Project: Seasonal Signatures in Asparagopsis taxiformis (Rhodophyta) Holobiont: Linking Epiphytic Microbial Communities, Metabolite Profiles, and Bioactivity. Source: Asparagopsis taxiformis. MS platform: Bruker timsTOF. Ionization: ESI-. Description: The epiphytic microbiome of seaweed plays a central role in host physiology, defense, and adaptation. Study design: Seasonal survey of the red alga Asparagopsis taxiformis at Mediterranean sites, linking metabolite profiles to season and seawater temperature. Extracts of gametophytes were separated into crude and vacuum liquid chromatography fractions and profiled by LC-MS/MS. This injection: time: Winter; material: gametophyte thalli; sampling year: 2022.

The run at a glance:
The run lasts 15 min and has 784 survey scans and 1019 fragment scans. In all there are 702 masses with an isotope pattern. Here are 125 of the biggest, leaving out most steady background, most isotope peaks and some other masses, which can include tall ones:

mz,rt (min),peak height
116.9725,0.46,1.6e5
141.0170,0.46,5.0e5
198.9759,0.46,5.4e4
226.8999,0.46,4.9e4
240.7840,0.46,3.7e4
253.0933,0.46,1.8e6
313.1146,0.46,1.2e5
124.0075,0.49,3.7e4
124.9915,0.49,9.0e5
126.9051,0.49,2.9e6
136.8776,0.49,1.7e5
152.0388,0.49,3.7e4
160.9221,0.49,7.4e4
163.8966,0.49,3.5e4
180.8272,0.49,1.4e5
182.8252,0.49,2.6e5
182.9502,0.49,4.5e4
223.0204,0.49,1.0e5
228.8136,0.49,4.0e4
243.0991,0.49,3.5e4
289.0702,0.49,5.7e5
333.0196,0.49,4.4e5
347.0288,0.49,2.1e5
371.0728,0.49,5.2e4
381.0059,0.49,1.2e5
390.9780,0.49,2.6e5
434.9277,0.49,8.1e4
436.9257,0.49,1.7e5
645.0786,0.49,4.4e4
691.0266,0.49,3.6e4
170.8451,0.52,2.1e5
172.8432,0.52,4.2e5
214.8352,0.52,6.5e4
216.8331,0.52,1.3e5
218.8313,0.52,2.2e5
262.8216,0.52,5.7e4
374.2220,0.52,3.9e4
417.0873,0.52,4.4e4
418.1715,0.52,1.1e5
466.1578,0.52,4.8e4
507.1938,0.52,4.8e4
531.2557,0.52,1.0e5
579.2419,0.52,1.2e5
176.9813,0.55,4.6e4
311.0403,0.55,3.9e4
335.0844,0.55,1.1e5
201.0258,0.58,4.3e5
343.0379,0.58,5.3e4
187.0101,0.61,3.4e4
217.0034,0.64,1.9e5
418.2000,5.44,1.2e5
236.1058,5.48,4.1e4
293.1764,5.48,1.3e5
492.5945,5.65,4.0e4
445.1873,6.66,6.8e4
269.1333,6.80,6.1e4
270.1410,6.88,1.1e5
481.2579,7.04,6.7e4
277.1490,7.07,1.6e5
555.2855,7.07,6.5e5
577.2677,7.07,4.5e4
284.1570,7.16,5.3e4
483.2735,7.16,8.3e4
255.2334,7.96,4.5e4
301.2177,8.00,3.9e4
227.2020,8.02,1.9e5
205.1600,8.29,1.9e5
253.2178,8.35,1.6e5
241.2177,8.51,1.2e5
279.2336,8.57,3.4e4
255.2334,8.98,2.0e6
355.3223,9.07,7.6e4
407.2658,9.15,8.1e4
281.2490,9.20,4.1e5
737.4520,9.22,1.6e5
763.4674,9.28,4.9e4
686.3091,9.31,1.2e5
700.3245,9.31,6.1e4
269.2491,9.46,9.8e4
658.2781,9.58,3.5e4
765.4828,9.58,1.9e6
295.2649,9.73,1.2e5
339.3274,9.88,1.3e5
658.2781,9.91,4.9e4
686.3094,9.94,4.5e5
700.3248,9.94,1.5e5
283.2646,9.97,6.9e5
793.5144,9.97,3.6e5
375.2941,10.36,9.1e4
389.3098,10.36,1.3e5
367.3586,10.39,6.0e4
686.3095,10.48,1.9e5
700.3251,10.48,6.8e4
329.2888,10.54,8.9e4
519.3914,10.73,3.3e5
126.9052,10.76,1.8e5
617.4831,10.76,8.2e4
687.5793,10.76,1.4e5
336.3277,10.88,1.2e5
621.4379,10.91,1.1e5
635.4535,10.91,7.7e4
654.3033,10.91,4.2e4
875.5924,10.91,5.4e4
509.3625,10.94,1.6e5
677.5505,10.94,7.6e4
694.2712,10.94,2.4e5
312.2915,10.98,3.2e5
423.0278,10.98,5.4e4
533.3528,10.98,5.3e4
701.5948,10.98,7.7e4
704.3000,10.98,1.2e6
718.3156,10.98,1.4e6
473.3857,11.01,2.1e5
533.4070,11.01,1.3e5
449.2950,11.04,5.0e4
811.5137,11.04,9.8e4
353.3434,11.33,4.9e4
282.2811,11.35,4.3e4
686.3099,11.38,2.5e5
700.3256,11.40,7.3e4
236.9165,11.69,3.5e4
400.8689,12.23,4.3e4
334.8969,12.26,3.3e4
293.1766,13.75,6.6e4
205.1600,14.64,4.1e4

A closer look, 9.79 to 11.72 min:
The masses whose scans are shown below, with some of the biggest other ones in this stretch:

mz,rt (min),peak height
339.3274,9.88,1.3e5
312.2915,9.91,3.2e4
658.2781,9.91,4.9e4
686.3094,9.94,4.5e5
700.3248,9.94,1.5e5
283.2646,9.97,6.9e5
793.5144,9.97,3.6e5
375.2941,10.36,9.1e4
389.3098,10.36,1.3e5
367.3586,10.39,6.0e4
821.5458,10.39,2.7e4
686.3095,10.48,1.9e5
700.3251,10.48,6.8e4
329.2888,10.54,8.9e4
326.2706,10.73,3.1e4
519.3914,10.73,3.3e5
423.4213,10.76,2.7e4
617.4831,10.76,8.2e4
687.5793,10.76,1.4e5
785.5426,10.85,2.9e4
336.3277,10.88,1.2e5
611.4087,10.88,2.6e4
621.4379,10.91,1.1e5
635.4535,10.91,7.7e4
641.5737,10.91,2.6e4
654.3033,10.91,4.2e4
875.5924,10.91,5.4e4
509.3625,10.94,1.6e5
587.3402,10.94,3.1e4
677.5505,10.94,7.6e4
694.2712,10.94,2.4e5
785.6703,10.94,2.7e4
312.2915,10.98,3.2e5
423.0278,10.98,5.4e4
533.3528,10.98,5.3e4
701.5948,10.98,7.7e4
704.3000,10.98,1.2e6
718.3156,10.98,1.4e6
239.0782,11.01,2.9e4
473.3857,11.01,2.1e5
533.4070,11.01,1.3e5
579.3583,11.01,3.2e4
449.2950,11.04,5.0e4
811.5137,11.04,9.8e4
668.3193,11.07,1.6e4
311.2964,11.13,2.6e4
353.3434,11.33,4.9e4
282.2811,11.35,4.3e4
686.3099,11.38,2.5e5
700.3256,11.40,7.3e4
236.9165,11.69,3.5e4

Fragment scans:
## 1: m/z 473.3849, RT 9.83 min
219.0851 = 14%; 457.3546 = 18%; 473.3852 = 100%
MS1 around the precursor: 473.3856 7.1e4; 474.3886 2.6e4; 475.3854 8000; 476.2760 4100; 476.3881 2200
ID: Best ion formula, uncertain: C27H53O6-. Another ion of the same compound would help confirm this. Confidence 0.72.
Peak formulas, by exact mass: m/z 457.3546 C26H49O6- (CH4 lost); m/z 473.3852 precursor

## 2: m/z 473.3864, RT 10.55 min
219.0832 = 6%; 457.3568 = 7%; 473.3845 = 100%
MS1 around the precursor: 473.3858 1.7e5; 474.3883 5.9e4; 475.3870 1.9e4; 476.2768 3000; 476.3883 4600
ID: Best ion formula, uncertain: C27H53O6-. A better scan would help confirm this.

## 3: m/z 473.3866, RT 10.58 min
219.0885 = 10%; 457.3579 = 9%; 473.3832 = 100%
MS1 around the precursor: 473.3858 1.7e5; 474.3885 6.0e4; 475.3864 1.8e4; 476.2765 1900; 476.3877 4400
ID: Best ion formula, uncertain: C27H53O6-. A better scan would help confirm this. Confidence 0.82.
Peak formulas, by exact mass: m/z 219.0885 C9H15O6-; m/z 473.3832 precursor

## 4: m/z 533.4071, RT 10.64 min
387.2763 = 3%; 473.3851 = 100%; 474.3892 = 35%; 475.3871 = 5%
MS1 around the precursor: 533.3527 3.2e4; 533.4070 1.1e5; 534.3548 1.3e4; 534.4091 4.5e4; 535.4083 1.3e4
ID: Best ion formula, uncertain: C29H57O8-. Another ion of the same compound would help confirm this. Confidence 0.68.
Peak formulas, by exact mass: m/z 473.3851 C27H53O6- (C2H4O2 lost)

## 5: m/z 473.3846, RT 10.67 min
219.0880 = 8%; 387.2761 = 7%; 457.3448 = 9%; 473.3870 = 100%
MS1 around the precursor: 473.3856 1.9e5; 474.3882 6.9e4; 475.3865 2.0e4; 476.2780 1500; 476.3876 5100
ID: Comes out with scan 4, and the two masses fit one molecule, C27H54O6, as [M+CH3COO]- there and [M-H]- here. So this ion is probably C27H53O6-.
Peak formulas, by exact mass: m/z 219.0880 C9H15O6-; m/z 387.2761 C21H39O6- (C6H14 lost); m/z 473.3870 precursor

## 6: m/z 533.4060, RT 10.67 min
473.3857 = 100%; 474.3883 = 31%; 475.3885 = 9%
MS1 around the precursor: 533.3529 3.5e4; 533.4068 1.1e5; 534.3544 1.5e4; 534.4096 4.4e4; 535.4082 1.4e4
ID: Best ion formula, uncertain: C29H57O8-. Another ion of the same compound would help confirm this. Confidence 0.66.
Peak formulas, by exact mass: m/z 473.3857 C27H53O6- (C2H4O2 lost)

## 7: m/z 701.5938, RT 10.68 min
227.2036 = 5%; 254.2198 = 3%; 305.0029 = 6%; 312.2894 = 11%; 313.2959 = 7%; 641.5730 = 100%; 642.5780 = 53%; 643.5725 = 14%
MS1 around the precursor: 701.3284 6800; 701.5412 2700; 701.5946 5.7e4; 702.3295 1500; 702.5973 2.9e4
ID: Best ion formula, uncertain: C41H81O8-. Another ion of the same compound would help confirm this. Confidence 0.73.
Peak formulas, by exact mass: m/z 641.5730 C39H77O6- (C2H4O2 lost)

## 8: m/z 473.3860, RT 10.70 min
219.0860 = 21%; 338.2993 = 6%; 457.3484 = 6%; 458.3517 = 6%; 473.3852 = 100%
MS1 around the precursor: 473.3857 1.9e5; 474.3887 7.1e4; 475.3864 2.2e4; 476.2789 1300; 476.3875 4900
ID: Elutes with scan 4, and together they fit one molecule, C27H54O6, as [M+CH3COO]- there and [M-H]- here. That would make the ion C27H53O6-.

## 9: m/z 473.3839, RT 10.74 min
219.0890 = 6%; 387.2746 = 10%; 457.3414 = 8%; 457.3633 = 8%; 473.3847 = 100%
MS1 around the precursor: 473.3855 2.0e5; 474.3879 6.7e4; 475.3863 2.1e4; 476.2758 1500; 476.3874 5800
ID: Appears at about the same time as scan 4, and together they fit one molecule, C27H54O6, as [M+CH3COO]- there and [M-H]- here. The ion is then C27H53O6-.

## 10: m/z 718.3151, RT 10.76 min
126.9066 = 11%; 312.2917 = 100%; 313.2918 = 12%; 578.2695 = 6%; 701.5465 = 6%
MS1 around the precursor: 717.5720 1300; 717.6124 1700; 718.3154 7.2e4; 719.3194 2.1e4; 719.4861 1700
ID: Formula candidates: C40H49NO9P-, score 0.25. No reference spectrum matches.

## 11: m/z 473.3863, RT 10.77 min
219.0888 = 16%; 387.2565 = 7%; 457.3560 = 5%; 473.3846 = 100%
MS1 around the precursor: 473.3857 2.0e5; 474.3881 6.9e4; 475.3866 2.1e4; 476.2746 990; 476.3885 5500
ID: Comes out with scan 4, and together they fit one molecule, C27H54O6, as [M+CH3COO]- there and [M-H]- here. That would make the ion C27H53O6-.

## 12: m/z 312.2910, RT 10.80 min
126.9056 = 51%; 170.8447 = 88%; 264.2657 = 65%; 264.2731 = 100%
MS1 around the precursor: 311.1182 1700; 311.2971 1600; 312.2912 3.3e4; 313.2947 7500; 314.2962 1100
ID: Best ion formula, uncertain: C19H38NO2-. A better scan would help confirm this. Some main peaks are unassigned, so the spectrum may be mixed.

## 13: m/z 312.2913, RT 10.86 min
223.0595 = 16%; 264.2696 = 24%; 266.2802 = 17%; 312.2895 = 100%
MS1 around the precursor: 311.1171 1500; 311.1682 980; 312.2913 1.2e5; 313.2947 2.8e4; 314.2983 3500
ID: Ion C19H38NO2-, likely [M-H]- of C19H39NO2; structure open.

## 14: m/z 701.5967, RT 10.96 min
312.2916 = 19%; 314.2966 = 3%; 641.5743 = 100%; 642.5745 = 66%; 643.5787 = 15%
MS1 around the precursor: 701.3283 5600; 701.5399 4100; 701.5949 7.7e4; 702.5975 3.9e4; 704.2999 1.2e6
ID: Mass differences fit C2H4O2 to 641.5743. Formula candidates: C40H82N2O5P-, score 0.22. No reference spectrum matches.

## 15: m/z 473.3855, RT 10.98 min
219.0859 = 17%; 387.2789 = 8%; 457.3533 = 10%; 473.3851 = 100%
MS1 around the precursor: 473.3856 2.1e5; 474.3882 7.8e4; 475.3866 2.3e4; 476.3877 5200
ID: This mass peaks at the same time as that of scan 4, and the two masses fit one molecule, C27H54O6, as [M+CH3COO]- there and [M-H]- here. The ion is then C27H53O6-.

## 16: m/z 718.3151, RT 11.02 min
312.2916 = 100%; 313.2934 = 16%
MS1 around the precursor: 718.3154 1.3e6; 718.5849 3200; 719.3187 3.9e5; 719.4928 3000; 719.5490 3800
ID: Formula candidates: C40H46F2N3O5S-, score 0.16; C43H45FN3O4S-, score 0.11. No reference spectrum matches.

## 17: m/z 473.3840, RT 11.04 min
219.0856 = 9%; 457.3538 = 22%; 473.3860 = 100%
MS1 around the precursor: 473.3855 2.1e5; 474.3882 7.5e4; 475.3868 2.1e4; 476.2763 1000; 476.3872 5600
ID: This mass peaks at the same time as that of scan 4, and together they fit one molecule, C27H54O6, as [M+CH3COO]- there and [M-H]- here. The ion is then C27H53O6-.
Peak formulas, by exact mass: m/z 457.3538 C26H49O6- (CH4 lost); m/z 473.3860 precursor

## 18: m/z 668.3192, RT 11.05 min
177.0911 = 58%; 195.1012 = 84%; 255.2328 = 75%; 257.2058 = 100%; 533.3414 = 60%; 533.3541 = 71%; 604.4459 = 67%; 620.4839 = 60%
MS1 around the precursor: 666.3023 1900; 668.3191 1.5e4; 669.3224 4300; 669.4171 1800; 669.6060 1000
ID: C37H43FN7O2S- fits the precursor's mass; [M-H]- of C37H44FN7O2S. Structure not assigned.
Peak formulas, by exact mass: m/z 255.2328 C16H31O2-; m/z 257.2058 C14H29N2S-; m/z 533.3541 C35H43N5-•

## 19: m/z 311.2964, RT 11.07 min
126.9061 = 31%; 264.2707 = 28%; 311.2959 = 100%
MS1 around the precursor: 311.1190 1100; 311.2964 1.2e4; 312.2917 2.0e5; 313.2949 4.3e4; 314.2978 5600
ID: Best ion formula, uncertain: C20H39O2-. A better scan would help confirm this.

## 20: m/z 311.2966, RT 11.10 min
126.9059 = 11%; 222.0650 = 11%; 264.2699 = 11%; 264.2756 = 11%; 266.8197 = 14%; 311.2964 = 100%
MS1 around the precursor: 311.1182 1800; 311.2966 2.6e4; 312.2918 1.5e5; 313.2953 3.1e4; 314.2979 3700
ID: Best ion formula, uncertain: C20H39O2-.

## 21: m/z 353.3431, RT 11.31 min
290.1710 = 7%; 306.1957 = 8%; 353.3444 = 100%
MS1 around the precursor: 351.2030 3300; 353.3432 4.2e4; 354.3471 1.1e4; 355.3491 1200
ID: Ion formula C23H45O2-; adduct and structure open. A better scan would help confirm this.

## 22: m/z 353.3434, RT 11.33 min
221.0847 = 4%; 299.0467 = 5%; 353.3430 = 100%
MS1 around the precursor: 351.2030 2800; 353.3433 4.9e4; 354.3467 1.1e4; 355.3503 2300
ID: Ion formula C23H45O2-; adduct and structure open. A better scan would help confirm this.

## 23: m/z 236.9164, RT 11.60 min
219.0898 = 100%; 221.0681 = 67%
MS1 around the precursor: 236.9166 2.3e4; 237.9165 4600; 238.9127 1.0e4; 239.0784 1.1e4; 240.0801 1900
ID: Reads as inorganic or metal-containing ion. A better scan would help confirm this. Confidence 0.78.

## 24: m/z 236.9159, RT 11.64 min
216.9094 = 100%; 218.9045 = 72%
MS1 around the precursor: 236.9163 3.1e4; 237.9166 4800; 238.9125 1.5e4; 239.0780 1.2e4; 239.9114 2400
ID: Reads as inorganic or metal-containing ion. A better scan would help confirm this. Confidence 0.78.

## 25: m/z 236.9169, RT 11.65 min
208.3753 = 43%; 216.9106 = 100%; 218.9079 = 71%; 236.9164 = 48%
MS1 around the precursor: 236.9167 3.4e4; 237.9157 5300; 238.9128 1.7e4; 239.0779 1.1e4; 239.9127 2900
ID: Reads as inorganic or metal-containing ion. A better scan would help confirm this. Confidence 0.77.

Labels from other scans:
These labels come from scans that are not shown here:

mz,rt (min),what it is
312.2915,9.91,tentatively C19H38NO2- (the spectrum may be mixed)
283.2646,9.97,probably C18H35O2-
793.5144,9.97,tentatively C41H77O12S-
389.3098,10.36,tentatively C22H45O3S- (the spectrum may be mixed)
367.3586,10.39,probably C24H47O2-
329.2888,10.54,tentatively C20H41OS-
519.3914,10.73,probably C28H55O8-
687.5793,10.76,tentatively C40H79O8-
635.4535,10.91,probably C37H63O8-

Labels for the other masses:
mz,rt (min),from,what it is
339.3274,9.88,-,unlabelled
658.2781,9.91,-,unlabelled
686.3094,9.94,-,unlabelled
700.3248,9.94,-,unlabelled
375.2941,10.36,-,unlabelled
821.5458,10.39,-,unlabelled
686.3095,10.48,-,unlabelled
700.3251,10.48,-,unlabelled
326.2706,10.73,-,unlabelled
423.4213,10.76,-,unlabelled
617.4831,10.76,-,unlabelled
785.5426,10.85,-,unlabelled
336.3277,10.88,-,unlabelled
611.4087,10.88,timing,probably [M+Cl]- of the molecule that gives 635.4535 (C35H60O6)
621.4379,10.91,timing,probably [M+HCOO]- of the molecule that gives 635.4535 (C35H60O6)
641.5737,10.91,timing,probably [M-H]- of the molecule that gives 701.5948 (tentatively C39H78O6)
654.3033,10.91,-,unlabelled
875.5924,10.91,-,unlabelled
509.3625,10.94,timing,probably [M+Cl]- of the molecule that gives 533.4070 (tentatively C27H54O6)
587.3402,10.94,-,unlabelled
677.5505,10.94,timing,probably [M+Cl]- of the molecule that gives 701.5948 (tentatively C39H78O6)
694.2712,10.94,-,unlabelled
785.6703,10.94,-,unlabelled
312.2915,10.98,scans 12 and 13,probably C19H39NO2 [M-H]-
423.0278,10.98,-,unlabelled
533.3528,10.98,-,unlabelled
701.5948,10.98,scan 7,"tentatively C41H81O8-, which with 641.5737 and 677.5505 fits [M+CH3COO]- of C39H78O6"
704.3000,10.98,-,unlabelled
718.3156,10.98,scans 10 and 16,unlabelled
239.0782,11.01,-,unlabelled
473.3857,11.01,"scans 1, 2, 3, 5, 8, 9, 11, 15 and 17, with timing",probably [M-H]- of the molecule that gives 533.4070 (tentatively C27H54O6)
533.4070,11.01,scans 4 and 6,"tentatively C29H57O8-, which with 473.3857 and 509.3625 fits [M+CH3COO]- of C27H54O6"
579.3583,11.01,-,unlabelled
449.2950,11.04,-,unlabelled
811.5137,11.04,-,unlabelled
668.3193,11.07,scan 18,probably C37H44FN7O2S [M-H]-
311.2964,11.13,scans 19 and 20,tentatively C20H39O2-
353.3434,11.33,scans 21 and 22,probably C23H45O2-
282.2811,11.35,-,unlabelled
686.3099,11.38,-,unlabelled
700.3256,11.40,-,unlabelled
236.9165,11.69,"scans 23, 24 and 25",probably an inorganic or metal-containing ion

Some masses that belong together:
- At 10.91 min, 3 masses probably come from one molecule, C35H60O6: 635.4535 [M+CH3COO]-, 621.4379 [M+HCOO]- and 611.4087 [M+Cl]-.
- At 10.98 min, 3 masses probably come from one molecule, C39H78O6: 701.5948 [M+CH3COO]-, 641.5737 [M-H]- and 677.5505 [M+Cl]-.
- At 11.01 min, 3 masses probably come from one molecule, C27H54O6: 533.4070 [M+CH3COO]-, 473.3857 [M-H]- and 509.3625 [M+Cl]-.